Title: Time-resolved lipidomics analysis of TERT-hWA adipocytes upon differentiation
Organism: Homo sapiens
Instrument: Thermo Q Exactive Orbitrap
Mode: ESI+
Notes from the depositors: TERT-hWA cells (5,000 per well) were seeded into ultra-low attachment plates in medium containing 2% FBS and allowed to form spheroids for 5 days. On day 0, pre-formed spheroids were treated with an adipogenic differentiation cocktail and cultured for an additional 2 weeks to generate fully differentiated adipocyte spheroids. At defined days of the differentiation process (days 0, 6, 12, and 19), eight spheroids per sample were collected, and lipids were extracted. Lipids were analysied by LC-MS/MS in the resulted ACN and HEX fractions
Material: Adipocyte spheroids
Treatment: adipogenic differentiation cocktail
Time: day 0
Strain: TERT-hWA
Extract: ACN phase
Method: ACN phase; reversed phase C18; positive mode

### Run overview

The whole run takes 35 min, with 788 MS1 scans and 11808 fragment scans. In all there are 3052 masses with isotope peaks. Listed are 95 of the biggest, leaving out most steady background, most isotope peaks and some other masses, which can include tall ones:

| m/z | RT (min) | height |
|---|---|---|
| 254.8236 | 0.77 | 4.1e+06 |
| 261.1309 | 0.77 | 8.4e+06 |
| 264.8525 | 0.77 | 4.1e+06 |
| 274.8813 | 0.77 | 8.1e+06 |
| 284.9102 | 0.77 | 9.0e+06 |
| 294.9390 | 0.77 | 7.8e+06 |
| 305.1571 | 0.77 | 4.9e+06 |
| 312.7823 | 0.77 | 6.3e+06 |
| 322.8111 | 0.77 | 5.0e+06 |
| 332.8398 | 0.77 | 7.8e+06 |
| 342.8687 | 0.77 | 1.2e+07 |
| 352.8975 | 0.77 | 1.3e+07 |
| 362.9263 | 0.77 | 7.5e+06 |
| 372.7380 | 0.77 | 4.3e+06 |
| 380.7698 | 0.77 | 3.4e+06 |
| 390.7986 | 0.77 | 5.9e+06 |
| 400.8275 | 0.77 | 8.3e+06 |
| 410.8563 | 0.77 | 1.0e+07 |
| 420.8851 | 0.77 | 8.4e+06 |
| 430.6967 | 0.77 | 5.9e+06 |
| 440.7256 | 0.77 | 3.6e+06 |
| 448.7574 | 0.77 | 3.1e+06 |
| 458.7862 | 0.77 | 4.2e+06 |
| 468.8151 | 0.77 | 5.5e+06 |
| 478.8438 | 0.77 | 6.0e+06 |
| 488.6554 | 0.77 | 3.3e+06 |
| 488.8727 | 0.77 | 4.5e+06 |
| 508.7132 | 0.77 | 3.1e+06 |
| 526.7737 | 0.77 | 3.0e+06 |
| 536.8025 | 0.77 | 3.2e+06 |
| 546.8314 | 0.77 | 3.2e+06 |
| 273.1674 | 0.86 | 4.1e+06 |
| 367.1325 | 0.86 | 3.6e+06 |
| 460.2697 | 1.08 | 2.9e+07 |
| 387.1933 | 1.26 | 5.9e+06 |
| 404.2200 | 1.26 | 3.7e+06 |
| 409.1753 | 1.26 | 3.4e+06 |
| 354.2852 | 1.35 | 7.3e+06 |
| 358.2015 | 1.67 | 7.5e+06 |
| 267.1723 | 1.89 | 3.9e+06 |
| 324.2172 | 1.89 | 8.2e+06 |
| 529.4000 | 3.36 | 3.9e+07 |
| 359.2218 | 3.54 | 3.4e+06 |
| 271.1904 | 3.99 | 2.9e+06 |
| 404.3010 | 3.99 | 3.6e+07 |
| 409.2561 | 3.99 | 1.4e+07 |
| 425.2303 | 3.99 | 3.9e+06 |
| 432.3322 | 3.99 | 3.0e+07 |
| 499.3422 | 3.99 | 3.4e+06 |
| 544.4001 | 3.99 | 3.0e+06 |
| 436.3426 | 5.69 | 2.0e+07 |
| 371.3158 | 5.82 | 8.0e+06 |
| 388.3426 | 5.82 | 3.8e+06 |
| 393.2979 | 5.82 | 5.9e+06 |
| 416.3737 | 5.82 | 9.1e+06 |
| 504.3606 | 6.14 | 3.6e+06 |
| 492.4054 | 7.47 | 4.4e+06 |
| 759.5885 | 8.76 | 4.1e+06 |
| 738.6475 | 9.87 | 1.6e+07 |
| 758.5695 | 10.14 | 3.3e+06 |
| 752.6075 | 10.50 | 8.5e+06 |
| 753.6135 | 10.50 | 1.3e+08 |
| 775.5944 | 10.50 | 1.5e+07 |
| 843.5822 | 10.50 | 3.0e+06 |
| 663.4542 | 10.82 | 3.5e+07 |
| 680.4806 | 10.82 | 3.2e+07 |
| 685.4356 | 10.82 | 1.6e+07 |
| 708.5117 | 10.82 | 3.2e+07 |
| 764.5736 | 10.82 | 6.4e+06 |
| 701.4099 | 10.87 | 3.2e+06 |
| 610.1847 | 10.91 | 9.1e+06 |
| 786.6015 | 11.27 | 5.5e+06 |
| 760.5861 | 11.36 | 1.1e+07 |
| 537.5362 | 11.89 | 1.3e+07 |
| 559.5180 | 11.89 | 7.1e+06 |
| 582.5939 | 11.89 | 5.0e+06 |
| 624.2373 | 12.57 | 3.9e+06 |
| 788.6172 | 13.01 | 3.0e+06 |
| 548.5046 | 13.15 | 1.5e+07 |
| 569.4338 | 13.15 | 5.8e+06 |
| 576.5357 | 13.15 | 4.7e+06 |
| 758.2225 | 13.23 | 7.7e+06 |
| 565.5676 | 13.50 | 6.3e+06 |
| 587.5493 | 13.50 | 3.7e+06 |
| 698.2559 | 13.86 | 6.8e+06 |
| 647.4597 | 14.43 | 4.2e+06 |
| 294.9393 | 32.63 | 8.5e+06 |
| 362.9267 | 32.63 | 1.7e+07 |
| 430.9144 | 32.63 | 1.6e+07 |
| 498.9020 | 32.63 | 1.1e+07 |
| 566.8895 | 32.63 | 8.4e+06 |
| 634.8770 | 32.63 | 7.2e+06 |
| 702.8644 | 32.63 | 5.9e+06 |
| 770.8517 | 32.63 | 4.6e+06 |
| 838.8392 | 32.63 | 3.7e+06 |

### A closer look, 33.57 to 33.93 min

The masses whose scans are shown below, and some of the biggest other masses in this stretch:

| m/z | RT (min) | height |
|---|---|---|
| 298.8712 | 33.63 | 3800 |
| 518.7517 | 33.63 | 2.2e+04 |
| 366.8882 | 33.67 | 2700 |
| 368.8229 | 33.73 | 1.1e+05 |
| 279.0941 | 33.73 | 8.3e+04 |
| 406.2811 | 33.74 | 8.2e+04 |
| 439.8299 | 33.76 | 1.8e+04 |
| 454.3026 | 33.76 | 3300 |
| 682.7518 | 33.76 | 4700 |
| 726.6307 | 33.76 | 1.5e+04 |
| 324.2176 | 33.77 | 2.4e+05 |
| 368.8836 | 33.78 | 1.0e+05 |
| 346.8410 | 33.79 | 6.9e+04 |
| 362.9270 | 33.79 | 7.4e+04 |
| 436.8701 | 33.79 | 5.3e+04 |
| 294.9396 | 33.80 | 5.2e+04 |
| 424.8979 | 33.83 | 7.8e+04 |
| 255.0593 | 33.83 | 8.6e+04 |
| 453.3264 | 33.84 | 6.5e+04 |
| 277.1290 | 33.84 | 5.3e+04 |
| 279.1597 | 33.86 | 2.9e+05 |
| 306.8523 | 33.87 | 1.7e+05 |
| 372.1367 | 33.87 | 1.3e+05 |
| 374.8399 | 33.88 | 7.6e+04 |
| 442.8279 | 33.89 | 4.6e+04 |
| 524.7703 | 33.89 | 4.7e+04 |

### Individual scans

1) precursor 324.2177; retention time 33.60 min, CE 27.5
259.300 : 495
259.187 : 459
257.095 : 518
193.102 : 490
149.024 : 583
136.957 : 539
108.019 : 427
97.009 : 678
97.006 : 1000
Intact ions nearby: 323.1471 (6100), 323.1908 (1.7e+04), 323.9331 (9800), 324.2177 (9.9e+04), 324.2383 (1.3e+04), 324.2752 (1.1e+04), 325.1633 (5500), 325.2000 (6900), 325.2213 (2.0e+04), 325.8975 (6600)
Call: Tentative composition C18H30NO4+. A better scan would help confirm this. Much of the strong signal is not assigned to this ion.

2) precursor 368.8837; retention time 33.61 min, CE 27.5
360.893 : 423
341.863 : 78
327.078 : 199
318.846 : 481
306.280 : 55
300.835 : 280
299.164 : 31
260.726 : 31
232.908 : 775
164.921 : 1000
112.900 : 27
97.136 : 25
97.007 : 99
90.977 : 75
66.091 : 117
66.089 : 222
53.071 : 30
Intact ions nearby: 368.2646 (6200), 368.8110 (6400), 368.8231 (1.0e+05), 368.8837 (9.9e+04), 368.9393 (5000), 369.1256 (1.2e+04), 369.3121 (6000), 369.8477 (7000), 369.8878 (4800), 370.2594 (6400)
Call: Reads as inorganic or metal-containing ion. The spectrum may be mixed.

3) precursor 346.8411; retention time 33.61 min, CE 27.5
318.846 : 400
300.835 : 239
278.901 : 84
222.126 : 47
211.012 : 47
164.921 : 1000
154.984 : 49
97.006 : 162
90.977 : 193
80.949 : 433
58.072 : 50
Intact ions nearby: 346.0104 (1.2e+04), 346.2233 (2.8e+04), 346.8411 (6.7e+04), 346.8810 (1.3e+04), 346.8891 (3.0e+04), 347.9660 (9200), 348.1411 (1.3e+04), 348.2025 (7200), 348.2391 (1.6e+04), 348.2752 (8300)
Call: Reads as inorganic or metal-containing ion.

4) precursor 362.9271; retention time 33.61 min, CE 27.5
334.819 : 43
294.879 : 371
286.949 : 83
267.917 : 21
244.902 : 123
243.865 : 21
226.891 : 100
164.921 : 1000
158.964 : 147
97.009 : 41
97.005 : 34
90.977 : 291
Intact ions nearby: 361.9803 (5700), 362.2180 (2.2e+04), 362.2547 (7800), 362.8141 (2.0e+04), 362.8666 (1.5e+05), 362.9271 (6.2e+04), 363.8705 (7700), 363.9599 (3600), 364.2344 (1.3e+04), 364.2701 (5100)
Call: Reads as salt cluster ion. The spectrum may be mixed.

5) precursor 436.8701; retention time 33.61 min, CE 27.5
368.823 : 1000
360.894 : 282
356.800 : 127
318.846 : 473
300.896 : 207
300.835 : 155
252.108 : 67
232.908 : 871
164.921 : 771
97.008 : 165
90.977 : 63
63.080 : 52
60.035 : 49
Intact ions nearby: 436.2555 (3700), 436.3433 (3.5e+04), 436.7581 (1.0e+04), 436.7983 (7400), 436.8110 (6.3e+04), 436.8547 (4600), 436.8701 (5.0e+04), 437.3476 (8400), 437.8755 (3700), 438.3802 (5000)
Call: Reads as inorganic or metal-containing ion. The spectrum may be mixed.

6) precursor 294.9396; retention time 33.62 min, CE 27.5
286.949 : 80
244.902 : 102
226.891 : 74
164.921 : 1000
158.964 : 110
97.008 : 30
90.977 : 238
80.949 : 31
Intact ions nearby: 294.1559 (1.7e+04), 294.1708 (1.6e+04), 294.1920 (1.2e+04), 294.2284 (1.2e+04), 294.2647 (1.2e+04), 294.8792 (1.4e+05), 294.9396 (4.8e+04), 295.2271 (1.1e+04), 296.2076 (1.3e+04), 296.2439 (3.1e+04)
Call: Reads as salt cluster ion. A better scan would help confirm this. The spectrum may be mixed.

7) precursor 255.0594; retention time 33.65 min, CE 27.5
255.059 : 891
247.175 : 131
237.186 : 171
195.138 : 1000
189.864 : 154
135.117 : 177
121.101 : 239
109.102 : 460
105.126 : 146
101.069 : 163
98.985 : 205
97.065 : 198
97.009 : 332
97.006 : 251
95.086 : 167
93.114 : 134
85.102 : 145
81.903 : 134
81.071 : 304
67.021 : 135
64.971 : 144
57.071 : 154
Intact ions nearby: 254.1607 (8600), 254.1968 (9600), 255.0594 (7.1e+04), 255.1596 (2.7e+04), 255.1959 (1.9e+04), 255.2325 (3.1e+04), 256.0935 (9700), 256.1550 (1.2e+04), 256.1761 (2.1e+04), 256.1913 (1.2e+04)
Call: No confident match or formula. The spectrum may be mixed.

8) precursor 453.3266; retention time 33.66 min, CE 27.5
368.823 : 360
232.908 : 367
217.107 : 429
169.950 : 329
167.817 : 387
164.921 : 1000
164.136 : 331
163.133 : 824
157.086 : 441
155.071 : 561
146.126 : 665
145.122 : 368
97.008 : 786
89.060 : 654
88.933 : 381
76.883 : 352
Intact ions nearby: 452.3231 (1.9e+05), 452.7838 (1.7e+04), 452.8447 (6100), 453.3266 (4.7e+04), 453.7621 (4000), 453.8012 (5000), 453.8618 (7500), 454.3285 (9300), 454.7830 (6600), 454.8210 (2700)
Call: Ion formula C22H46NO8+; adduct and structure open. The selected precursor is its M+1 isotope peak.

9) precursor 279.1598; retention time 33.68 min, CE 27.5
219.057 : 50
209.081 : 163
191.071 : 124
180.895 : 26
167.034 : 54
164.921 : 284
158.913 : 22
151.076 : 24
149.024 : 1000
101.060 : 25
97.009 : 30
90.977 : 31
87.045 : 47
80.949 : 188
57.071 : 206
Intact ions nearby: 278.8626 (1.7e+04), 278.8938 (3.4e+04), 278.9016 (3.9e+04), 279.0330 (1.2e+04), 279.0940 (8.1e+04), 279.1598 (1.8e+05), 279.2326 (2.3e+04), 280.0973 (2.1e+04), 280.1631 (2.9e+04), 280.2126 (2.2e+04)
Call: Tentative composition C16H23O4+. The spectrum may be mixed.
Chance of each structure for C16H22O4 [M+H]+:
0.15 Diisobutyl phthalate, CC(C)COC(=O)c1ccccc1C(=O)OCC(C)C
0.85 other
Annotated peaks:
57.071 C4H9+
87.045 C4H7O2+
149.024 C8H5O3+
167.034 C8H7O4+
191.071 C11H11O3+ (C5H12O lost)
209.081 C11H13O4+ (C5H10 lost)

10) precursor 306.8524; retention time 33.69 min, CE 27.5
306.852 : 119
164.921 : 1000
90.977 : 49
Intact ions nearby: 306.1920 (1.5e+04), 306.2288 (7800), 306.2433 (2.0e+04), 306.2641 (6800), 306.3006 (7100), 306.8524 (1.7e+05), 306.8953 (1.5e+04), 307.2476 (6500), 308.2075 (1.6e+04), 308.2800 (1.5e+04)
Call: Reads as inorganic or metal-containing ion.

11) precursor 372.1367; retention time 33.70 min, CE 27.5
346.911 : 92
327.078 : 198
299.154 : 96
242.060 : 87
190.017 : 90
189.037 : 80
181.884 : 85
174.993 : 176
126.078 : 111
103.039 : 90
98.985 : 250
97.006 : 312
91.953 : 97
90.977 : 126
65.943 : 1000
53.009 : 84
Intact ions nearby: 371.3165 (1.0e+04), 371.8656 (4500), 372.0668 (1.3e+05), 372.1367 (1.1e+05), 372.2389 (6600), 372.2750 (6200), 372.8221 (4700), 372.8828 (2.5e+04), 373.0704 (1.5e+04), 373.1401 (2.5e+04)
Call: By mass alone: 103.039 C4H7O3+. The spectrum may be mixed.

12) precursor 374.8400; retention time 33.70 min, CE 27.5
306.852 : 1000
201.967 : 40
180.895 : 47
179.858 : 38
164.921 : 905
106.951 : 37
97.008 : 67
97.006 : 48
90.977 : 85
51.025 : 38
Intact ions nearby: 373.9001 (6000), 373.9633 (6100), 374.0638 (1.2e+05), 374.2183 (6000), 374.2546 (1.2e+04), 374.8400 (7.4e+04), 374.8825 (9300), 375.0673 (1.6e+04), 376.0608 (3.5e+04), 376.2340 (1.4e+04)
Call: Reads as inorganic or metal-containing ion.

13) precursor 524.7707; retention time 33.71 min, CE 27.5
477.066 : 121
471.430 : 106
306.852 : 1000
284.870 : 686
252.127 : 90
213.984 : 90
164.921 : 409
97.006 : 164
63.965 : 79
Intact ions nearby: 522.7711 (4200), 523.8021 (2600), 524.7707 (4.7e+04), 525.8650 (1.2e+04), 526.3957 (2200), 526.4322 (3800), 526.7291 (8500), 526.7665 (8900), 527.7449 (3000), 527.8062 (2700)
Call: Reads as inorganic or metal-containing ion.

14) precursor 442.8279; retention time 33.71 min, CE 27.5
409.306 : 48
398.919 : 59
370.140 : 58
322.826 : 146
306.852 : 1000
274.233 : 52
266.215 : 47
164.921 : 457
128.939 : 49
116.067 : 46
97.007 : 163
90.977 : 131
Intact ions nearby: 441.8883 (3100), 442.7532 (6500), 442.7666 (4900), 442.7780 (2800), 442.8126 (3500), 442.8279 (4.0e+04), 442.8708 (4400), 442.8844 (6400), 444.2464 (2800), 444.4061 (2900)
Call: Reads as inorganic or metal-containing ion.

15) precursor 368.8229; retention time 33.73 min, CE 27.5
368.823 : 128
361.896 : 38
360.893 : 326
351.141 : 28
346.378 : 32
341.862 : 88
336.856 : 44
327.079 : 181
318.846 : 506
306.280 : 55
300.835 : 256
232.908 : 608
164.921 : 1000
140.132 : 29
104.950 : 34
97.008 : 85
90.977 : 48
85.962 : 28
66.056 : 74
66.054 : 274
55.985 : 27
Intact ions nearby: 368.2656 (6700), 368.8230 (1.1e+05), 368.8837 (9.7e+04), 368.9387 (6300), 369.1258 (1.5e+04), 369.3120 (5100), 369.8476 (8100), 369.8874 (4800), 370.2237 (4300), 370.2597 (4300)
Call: Reads as inorganic or metal-containing ion. The spectrum may be mixed.

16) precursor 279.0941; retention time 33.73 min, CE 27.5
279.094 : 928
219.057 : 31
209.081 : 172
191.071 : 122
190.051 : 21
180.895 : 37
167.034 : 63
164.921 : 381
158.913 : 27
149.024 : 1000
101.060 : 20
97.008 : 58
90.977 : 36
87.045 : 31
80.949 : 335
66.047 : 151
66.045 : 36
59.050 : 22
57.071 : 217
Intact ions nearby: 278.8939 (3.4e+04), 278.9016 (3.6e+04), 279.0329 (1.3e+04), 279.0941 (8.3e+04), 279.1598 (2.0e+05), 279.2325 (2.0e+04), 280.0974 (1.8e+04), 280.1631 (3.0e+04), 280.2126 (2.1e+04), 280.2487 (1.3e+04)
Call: Tentative composition C18H16OP+. Much of the strong signal is not assigned to this ion. The spectrum may be mixed.

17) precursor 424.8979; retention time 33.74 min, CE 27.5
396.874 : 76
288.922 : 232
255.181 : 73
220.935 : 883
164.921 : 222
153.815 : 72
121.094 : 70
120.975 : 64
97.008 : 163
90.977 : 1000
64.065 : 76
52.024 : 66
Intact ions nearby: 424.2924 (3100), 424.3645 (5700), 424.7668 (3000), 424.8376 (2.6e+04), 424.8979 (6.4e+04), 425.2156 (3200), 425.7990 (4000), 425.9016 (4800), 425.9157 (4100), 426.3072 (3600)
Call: Reads as inorganic or metal-containing ion. A better scan would help confirm this.

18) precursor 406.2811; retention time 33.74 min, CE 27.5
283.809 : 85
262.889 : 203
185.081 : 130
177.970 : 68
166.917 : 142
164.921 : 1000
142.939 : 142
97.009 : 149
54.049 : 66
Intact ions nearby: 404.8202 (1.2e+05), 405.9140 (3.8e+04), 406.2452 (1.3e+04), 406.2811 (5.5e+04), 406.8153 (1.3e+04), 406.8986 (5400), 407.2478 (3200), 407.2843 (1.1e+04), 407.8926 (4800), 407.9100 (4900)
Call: Tentative composition C20H40NO7+. This spectrum alone may not be enough to confirm it. Much of the strong signal is not assigned to this ion. The spectrum may be mixed.

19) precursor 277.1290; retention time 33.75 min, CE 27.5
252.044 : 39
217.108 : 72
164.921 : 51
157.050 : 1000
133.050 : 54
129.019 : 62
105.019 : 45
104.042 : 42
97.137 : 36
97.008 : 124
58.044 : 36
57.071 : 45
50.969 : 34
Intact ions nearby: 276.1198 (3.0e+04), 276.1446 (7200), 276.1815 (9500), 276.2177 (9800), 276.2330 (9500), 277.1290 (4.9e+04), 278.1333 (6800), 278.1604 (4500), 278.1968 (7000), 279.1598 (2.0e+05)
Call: Likely Triethyl citrate, CCOC(=O)CC(O)(CC(=O)OCC)C(=O)OCC (C12H20O7, [M+H]+). Class: Carboxylic acids and derivatives.
Chance of each structure for C12H20O7 [M+H]+:
0.84 Triethyl citrate, CCOC(=O)CC(O)(CC(=O)OCC)C(=O)OCC
0.16 other
Annotated peaks:
57.071 C4H9+
105.019 C3H5O4+
129.019 C5H5O4+
133.050 C5H9O4+
157.050 C7H9O4+
217.108 C10H17O5+ (C2H4O2 lost)

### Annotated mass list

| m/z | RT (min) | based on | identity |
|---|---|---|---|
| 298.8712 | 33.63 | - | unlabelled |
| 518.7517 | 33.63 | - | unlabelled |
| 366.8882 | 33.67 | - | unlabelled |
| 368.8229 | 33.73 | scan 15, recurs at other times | probably an inorganic or metal-containing ion (perhaps background, or a peak's tail) |
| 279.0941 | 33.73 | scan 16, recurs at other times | tentatively C18H16OP+ (the spectrum may be mixed) (perhaps background, or a peak's tail) |
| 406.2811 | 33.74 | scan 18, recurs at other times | tentatively C20H40NO7+ (the spectrum may be mixed) (perhaps background, or a peak's tail) |
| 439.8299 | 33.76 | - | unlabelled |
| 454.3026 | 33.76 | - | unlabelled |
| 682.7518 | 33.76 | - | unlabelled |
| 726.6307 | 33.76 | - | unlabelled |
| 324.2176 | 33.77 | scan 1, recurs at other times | tentatively C18H30NO4+ (the spectrum may be mixed) (perhaps background, or a peak's tail) |
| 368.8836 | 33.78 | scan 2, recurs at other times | probably an inorganic or metal-containing ion (perhaps background, or a peak's tail) |
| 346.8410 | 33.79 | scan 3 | probably an inorganic or metal-containing ion |
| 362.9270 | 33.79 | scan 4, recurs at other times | probably a salt cluster ion (perhaps background, or a peak's tail) |
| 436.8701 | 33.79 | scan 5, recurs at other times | probably an inorganic or metal-containing ion (perhaps background, or a peak's tail) |
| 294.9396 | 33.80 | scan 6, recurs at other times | probably a salt cluster ion (perhaps background, or a peak's tail) |
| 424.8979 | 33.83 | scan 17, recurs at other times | probably an inorganic or metal-containing ion (perhaps background, or a peak's tail) |
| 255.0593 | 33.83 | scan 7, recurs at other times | unlabelled (perhaps background, or a peak's tail) |
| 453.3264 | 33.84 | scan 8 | perhaps an isotope peak of C22H46NO8+ |
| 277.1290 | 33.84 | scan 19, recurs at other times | likely Triethyl citrate, C12H20O7 [M+H]+, usually a lab contaminant (perhaps background, or a peak's tail) |
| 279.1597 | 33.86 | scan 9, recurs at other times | tentatively C16H23O4+ (the spectrum may be mixed) (perhaps background, or a peak's tail) |
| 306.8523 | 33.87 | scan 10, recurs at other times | probably an inorganic or metal-containing ion (perhaps background, or a peak's tail) |
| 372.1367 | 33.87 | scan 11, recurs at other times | unlabelled (perhaps background, or a peak's tail) |
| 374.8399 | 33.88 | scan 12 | probably an inorganic or metal-containing ion |
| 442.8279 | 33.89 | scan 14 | probably an inorganic or metal-containing ion |
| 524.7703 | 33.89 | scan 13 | probably an inorganic or metal-containing ion |